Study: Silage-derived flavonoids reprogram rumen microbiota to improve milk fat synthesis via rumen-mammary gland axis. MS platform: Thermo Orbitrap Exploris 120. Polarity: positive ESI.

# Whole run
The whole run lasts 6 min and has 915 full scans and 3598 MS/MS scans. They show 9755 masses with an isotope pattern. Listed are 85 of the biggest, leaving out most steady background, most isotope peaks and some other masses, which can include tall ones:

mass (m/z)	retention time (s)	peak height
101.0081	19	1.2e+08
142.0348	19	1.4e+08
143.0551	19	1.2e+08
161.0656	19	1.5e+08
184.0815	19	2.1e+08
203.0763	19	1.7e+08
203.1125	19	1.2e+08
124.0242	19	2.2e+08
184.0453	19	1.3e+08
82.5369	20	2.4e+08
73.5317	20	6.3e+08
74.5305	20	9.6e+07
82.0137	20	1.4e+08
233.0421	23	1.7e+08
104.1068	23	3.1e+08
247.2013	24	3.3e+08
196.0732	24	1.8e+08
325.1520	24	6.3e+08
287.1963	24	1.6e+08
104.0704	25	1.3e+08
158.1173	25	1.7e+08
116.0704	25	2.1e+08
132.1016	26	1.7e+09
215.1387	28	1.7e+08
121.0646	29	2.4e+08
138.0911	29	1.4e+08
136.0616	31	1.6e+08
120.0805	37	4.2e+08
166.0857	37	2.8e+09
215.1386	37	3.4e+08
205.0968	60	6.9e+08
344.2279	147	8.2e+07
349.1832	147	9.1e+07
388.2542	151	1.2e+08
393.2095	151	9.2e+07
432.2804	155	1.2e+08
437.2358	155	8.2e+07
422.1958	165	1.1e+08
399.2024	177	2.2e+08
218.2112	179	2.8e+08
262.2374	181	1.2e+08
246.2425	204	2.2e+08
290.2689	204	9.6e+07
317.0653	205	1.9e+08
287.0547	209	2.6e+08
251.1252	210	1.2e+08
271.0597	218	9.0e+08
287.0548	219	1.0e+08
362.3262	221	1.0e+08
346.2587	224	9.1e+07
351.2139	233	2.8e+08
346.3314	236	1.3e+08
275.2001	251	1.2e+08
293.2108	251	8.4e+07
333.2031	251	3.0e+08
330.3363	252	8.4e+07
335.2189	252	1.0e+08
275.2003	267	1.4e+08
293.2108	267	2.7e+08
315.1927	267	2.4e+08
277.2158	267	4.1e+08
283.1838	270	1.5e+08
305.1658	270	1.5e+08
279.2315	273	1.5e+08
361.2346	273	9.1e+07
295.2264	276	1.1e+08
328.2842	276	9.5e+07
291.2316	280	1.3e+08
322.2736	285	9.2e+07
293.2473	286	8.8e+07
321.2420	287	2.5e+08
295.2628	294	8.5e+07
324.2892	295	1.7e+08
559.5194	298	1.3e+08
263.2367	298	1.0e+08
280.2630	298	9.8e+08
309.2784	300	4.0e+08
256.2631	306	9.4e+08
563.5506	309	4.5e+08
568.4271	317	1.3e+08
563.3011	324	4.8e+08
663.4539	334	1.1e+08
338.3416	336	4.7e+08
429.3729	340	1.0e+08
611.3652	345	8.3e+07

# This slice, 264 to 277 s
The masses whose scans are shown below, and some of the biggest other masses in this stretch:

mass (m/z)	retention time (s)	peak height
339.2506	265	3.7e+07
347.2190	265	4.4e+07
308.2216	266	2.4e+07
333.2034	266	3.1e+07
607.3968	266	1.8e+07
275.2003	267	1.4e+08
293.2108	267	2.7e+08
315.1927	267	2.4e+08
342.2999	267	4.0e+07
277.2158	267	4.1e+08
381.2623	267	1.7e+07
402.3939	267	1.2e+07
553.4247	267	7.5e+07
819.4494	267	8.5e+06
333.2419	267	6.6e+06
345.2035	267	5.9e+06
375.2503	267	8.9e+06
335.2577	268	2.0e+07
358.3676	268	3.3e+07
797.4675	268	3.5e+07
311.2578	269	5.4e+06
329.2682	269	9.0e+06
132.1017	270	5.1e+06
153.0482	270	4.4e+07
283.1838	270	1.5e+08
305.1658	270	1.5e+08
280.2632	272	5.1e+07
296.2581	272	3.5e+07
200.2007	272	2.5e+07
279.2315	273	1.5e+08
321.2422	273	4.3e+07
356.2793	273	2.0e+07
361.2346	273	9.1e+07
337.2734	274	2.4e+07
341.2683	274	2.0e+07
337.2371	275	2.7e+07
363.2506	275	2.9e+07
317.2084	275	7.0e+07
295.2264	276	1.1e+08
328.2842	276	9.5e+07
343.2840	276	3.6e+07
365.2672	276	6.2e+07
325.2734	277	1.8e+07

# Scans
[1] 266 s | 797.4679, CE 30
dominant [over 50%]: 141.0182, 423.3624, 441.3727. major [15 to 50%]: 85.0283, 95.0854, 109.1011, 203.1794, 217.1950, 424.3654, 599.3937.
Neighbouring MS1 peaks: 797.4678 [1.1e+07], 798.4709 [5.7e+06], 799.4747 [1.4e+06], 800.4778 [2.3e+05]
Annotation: Tentatively Soyasaponin III, CC1(C)CC(O)C2(C)CCC3(C)C(=CCC4C5(C)CCC(OC6OC(C(=O)O)C(O)C(O)C6OC6OC(CO)C(O)C(O)C6O)C(C)(CO)C5CCC43C)C2C1 or a related isomer (C42H68O14, [M+H]+).
Structure candidates for C42H68O14 [M+H]+, most likely first: Soyasaponin III, CC1(C)CC(O)C2(C)CCC3(C)C(=CCC4C5(C)CCC(OC6OC(C(=O)O)C(O)C(O)C6OC6OC(CO)C(O)C(O)C6O)C(C)(CO)C5CCC43C)C2C1: 0.29; something else: 0.71

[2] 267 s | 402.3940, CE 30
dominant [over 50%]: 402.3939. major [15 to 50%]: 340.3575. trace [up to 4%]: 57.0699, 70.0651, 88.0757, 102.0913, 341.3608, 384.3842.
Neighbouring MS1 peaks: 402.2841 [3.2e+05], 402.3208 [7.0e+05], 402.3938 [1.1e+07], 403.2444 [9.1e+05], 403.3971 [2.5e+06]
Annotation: Tentatively 2-[2-(2-hydroxyethoxy)ethyl-octadecylamino]ethanol, CCCCCCCCCCCCCCCCCCN(CCO)CCOCCO or a related isomer (C24H51NO3, [M+H]+).

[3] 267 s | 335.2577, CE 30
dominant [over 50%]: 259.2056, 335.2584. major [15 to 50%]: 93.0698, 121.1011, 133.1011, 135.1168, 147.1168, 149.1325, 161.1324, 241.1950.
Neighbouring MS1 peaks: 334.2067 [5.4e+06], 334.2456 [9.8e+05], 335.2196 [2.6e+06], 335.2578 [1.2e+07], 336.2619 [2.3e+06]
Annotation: The ion is C21H35O3+.

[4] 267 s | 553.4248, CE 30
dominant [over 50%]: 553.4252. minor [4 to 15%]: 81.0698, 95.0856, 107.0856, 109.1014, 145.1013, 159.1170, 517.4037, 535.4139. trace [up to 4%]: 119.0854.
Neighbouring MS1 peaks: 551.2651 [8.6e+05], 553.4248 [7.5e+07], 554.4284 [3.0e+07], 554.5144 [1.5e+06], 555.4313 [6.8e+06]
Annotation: Ion formula probably C36H57O4+.

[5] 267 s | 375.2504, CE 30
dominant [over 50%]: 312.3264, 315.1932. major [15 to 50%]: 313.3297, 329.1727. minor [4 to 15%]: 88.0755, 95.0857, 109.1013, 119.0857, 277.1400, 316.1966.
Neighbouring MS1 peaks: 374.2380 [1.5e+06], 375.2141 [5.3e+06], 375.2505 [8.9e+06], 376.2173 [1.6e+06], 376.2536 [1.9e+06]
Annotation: Small ions: 119.0857 C9H11+, 109.1013 C8H13+, 95.0857 C7H11+, 88.0755 C4H10NO+. No formula scored well. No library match.

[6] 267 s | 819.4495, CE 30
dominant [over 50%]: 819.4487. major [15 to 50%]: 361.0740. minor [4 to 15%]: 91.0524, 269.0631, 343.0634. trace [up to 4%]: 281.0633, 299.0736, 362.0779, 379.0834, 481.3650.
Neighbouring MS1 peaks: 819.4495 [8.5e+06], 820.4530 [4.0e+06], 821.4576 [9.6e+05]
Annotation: Elutes with scan 1, and the two masses fit one molecule, C42H68O14, as [M+H]+ there and [M+Na]+ here. So this ion is probably C42H68NaO14+.
Structure candidates for C42H68O14 [M+Na]+, most likely first: Soyasaponin III, CC1(C)CC(O)C2(C)CCC3(C)C(=CCC4C5(C)CCC(OC6OC(C(=O)O)C(O)C(O)C6OC6OC(CO)C(O)C(O)C6O)C(C)(CO)C5CCC43C)C2C1: 0.47; CC1(C)CCC2(CO)C(O)CC3(C)C(=CCC4C5(C)CCC(OC6OC(C(=O)O)C(O)C(O)C6OC6OC(CO)C(O)C(O)C6O)C(C)(C)C5CCC43C)C2C1: 0.05; CC1(C)CCC2(C(=O)O)CCC3(C)C(CCC4C5(C)CCCC(C)(OC6OC(C(=O)O)C(O)C(O)C6OC6OC(CO)C(O)C(O)C6O)C5CCC43C)C2(C)C1: 0.04; something else: 0.44

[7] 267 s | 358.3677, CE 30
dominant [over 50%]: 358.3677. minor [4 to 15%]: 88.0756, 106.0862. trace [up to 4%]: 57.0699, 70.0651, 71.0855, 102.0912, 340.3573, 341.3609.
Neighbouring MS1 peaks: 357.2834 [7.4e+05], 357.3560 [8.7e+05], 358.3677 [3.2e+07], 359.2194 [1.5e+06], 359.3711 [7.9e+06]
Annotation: The ion is C22H48NO2+.

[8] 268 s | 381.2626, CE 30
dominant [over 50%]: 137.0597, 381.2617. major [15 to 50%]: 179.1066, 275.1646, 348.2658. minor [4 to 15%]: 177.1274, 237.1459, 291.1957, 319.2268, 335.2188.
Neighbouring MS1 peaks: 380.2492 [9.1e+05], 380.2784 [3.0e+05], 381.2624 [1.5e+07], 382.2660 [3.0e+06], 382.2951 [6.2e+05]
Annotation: Ion formula probably C22H37O5+. This ion alone may not settle the call.

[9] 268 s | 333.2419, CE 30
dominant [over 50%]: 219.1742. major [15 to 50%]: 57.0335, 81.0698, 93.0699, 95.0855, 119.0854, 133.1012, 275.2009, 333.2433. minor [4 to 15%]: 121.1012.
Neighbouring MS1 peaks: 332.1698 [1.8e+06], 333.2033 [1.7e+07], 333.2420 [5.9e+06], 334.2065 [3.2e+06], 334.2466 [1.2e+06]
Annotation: C21H33O3+; most likely C21H32O3 as [M+H]+. No structure assigned. The spectrum may be mixed.

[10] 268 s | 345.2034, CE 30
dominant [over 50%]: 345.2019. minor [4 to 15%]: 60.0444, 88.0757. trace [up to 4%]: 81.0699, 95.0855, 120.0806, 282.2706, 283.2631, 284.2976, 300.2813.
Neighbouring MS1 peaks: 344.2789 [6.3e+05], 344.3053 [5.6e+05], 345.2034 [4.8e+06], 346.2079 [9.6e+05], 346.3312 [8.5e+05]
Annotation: Small ions: 120.0806 C8H10N+, 95.0855 C7H11+, 88.0757 C4H10NO+, 81.0699 C6H9+, 60.0444 C2H6NO+. Possible markers: 120.0806 (phenylalanine immonium). No formula scored well. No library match.

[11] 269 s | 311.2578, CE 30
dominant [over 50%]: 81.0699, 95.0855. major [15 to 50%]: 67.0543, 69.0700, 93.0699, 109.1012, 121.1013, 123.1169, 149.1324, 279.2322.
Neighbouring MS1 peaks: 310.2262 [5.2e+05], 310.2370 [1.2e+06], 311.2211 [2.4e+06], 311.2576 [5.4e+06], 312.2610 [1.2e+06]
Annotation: The ion is C19H35O3+.

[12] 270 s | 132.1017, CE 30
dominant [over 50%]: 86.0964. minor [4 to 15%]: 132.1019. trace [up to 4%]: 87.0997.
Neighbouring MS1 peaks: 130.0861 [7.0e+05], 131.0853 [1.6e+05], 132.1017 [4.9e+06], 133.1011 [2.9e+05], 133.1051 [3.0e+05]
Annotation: C6H14NO2+; most likely C6H13NO2 as [M+H]+. No structure assigned.
Structure candidates for C6H13NO2 [M+H]+, most likely first: 2-(propylamino)propanoic acid, CCCNC(C)C(=O)O: 0.07; Leucine, CC(C)CC(N)C(=O)O: 0.07; something else: 0.86

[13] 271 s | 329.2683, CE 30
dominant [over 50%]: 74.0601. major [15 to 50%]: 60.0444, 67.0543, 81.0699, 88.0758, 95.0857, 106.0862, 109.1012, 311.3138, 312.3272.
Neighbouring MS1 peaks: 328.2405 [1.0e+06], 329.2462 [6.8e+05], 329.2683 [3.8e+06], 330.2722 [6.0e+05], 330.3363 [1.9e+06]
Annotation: The ion is C19H37O4+. This ion alone may not settle the call.

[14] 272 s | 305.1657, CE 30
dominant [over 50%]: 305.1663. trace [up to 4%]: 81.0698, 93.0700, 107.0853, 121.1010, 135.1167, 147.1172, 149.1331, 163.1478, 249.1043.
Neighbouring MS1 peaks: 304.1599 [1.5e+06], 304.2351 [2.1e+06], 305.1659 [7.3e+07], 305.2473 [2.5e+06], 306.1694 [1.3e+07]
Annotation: Neutral losses: C4H8 to 249.1043. Small ions: 135.1167 C10H15+, 121.1010 C9H13+, 107.0853 C8H11+, 93.0700 C7H9+, 81.0698 C6H9+. No formula scored well. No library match.

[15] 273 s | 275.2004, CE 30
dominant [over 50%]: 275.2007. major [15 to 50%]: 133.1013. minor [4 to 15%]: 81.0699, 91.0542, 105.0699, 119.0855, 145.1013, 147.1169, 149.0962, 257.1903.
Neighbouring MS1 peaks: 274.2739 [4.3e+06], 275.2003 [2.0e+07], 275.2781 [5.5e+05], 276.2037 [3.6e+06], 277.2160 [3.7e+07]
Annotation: The ion is C18H27O2+.

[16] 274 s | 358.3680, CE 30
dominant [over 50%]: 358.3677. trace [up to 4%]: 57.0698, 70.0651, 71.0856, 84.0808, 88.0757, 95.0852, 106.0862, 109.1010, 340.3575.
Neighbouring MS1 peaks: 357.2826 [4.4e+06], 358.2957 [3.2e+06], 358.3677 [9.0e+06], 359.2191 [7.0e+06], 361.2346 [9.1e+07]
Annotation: The ion is C22H48NO2+.

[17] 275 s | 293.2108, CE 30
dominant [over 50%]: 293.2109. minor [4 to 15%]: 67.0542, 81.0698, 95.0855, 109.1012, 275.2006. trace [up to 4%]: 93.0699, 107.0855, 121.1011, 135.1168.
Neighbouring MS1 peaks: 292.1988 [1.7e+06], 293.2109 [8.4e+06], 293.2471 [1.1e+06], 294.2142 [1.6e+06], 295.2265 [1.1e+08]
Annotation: The ion is C18H29O3+. Possibly formed in the source.

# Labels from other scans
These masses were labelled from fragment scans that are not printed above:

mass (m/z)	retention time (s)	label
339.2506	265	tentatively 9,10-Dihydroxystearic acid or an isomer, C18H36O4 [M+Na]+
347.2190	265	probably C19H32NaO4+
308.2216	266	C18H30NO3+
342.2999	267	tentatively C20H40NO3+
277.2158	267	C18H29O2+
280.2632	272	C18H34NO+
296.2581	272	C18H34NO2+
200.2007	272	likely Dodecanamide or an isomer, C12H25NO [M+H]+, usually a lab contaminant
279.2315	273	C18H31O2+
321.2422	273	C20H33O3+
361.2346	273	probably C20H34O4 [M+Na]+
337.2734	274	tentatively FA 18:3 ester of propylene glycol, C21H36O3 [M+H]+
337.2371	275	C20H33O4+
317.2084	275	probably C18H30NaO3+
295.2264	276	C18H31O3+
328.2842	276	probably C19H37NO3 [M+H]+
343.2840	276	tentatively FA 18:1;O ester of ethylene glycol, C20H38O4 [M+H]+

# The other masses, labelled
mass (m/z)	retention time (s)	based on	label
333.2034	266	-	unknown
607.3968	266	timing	probably [2M+Na]+ of the molecule that gives 293.2108 (C18H28O3)
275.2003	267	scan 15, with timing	probably [M+H-H2O]+ of the molecule that gives 293.2108 (C18H28O3)
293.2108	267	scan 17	C18H29O3+, which with 315.1927, 275.2003 and 607.3968 fits [M+H]+ of C18H28O3
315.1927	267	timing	probably [M+Na]+ of the molecule that gives 293.2108 (C18H28O3)
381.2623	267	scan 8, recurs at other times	tentatively C22H37O5+ (perhaps background, or a peak's tail)
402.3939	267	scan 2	tentatively 2-[2-(2-hydroxyethoxy)ethyl-octadecylamino]ethanol or an isomer, C24H51NO3 [M+H]+, usually a lab contaminant
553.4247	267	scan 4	tentatively C36H57O4+
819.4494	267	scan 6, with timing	probably [M+Na]+ of the molecule that gives 797.4675 (tentatively Soyasaponin III or an isomer)
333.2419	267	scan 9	probably C21H32O3 [M+H]+ (the spectrum may be mixed)
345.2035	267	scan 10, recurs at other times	unknown (perhaps background, or a peak's tail)
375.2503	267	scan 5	unknown
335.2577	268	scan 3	C21H35O3+
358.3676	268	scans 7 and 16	C22H48NO2+
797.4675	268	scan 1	tentatively Soyasaponin III or an isomer, C42H68O14 [M+H]+
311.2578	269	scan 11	C19H35O3+
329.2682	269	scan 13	probably C19H37O4+
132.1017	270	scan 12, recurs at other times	probably C6H13NO2 [M+H]+ (perhaps background, or a peak's tail)
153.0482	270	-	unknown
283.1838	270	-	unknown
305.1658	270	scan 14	unknown
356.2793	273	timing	probably [M+NH4]+ of the molecule that gives 361.2346 (C20H34O4)
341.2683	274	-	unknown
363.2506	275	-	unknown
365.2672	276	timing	probably [M+Na]+ of the molecule that gives 343.2840 (tentatively FA 18:1;O ester of ethylene glycol)
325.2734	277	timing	probably [M+H-H2O]+ of the molecule that gives 343.2840 (tentatively FA 18:1;O ester of ethylene glycol)

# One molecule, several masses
- At 267 s, 4 masses probably come from one molecule, C18H28O3: 293.2108 [M+H]+, 315.1927 [M+Na]+, 275.2003 [M+H-H2O]+ and 607.3968 [2M+Na]+.
- At 268 s, 2 masses probably come from one molecule, tentatively Soyasaponin III or an isomer (C42H68O14): 797.4675 [M+H]+ and 819.4494 [M+Na]+.
- At 273 s, 2 masses probably come from one molecule, C20H34O4: 361.2346 [M+Na]+ and 356.2793 [M+NH4]+.
- At 276 s, 3 masses probably come from one molecule, tentatively FA 18:1;O ester of ethylene glycol (C20H38O4): 343.2840 [M+H]+, 365.2672 [M+Na]+ and 325.2734 [M+H-H2O]+.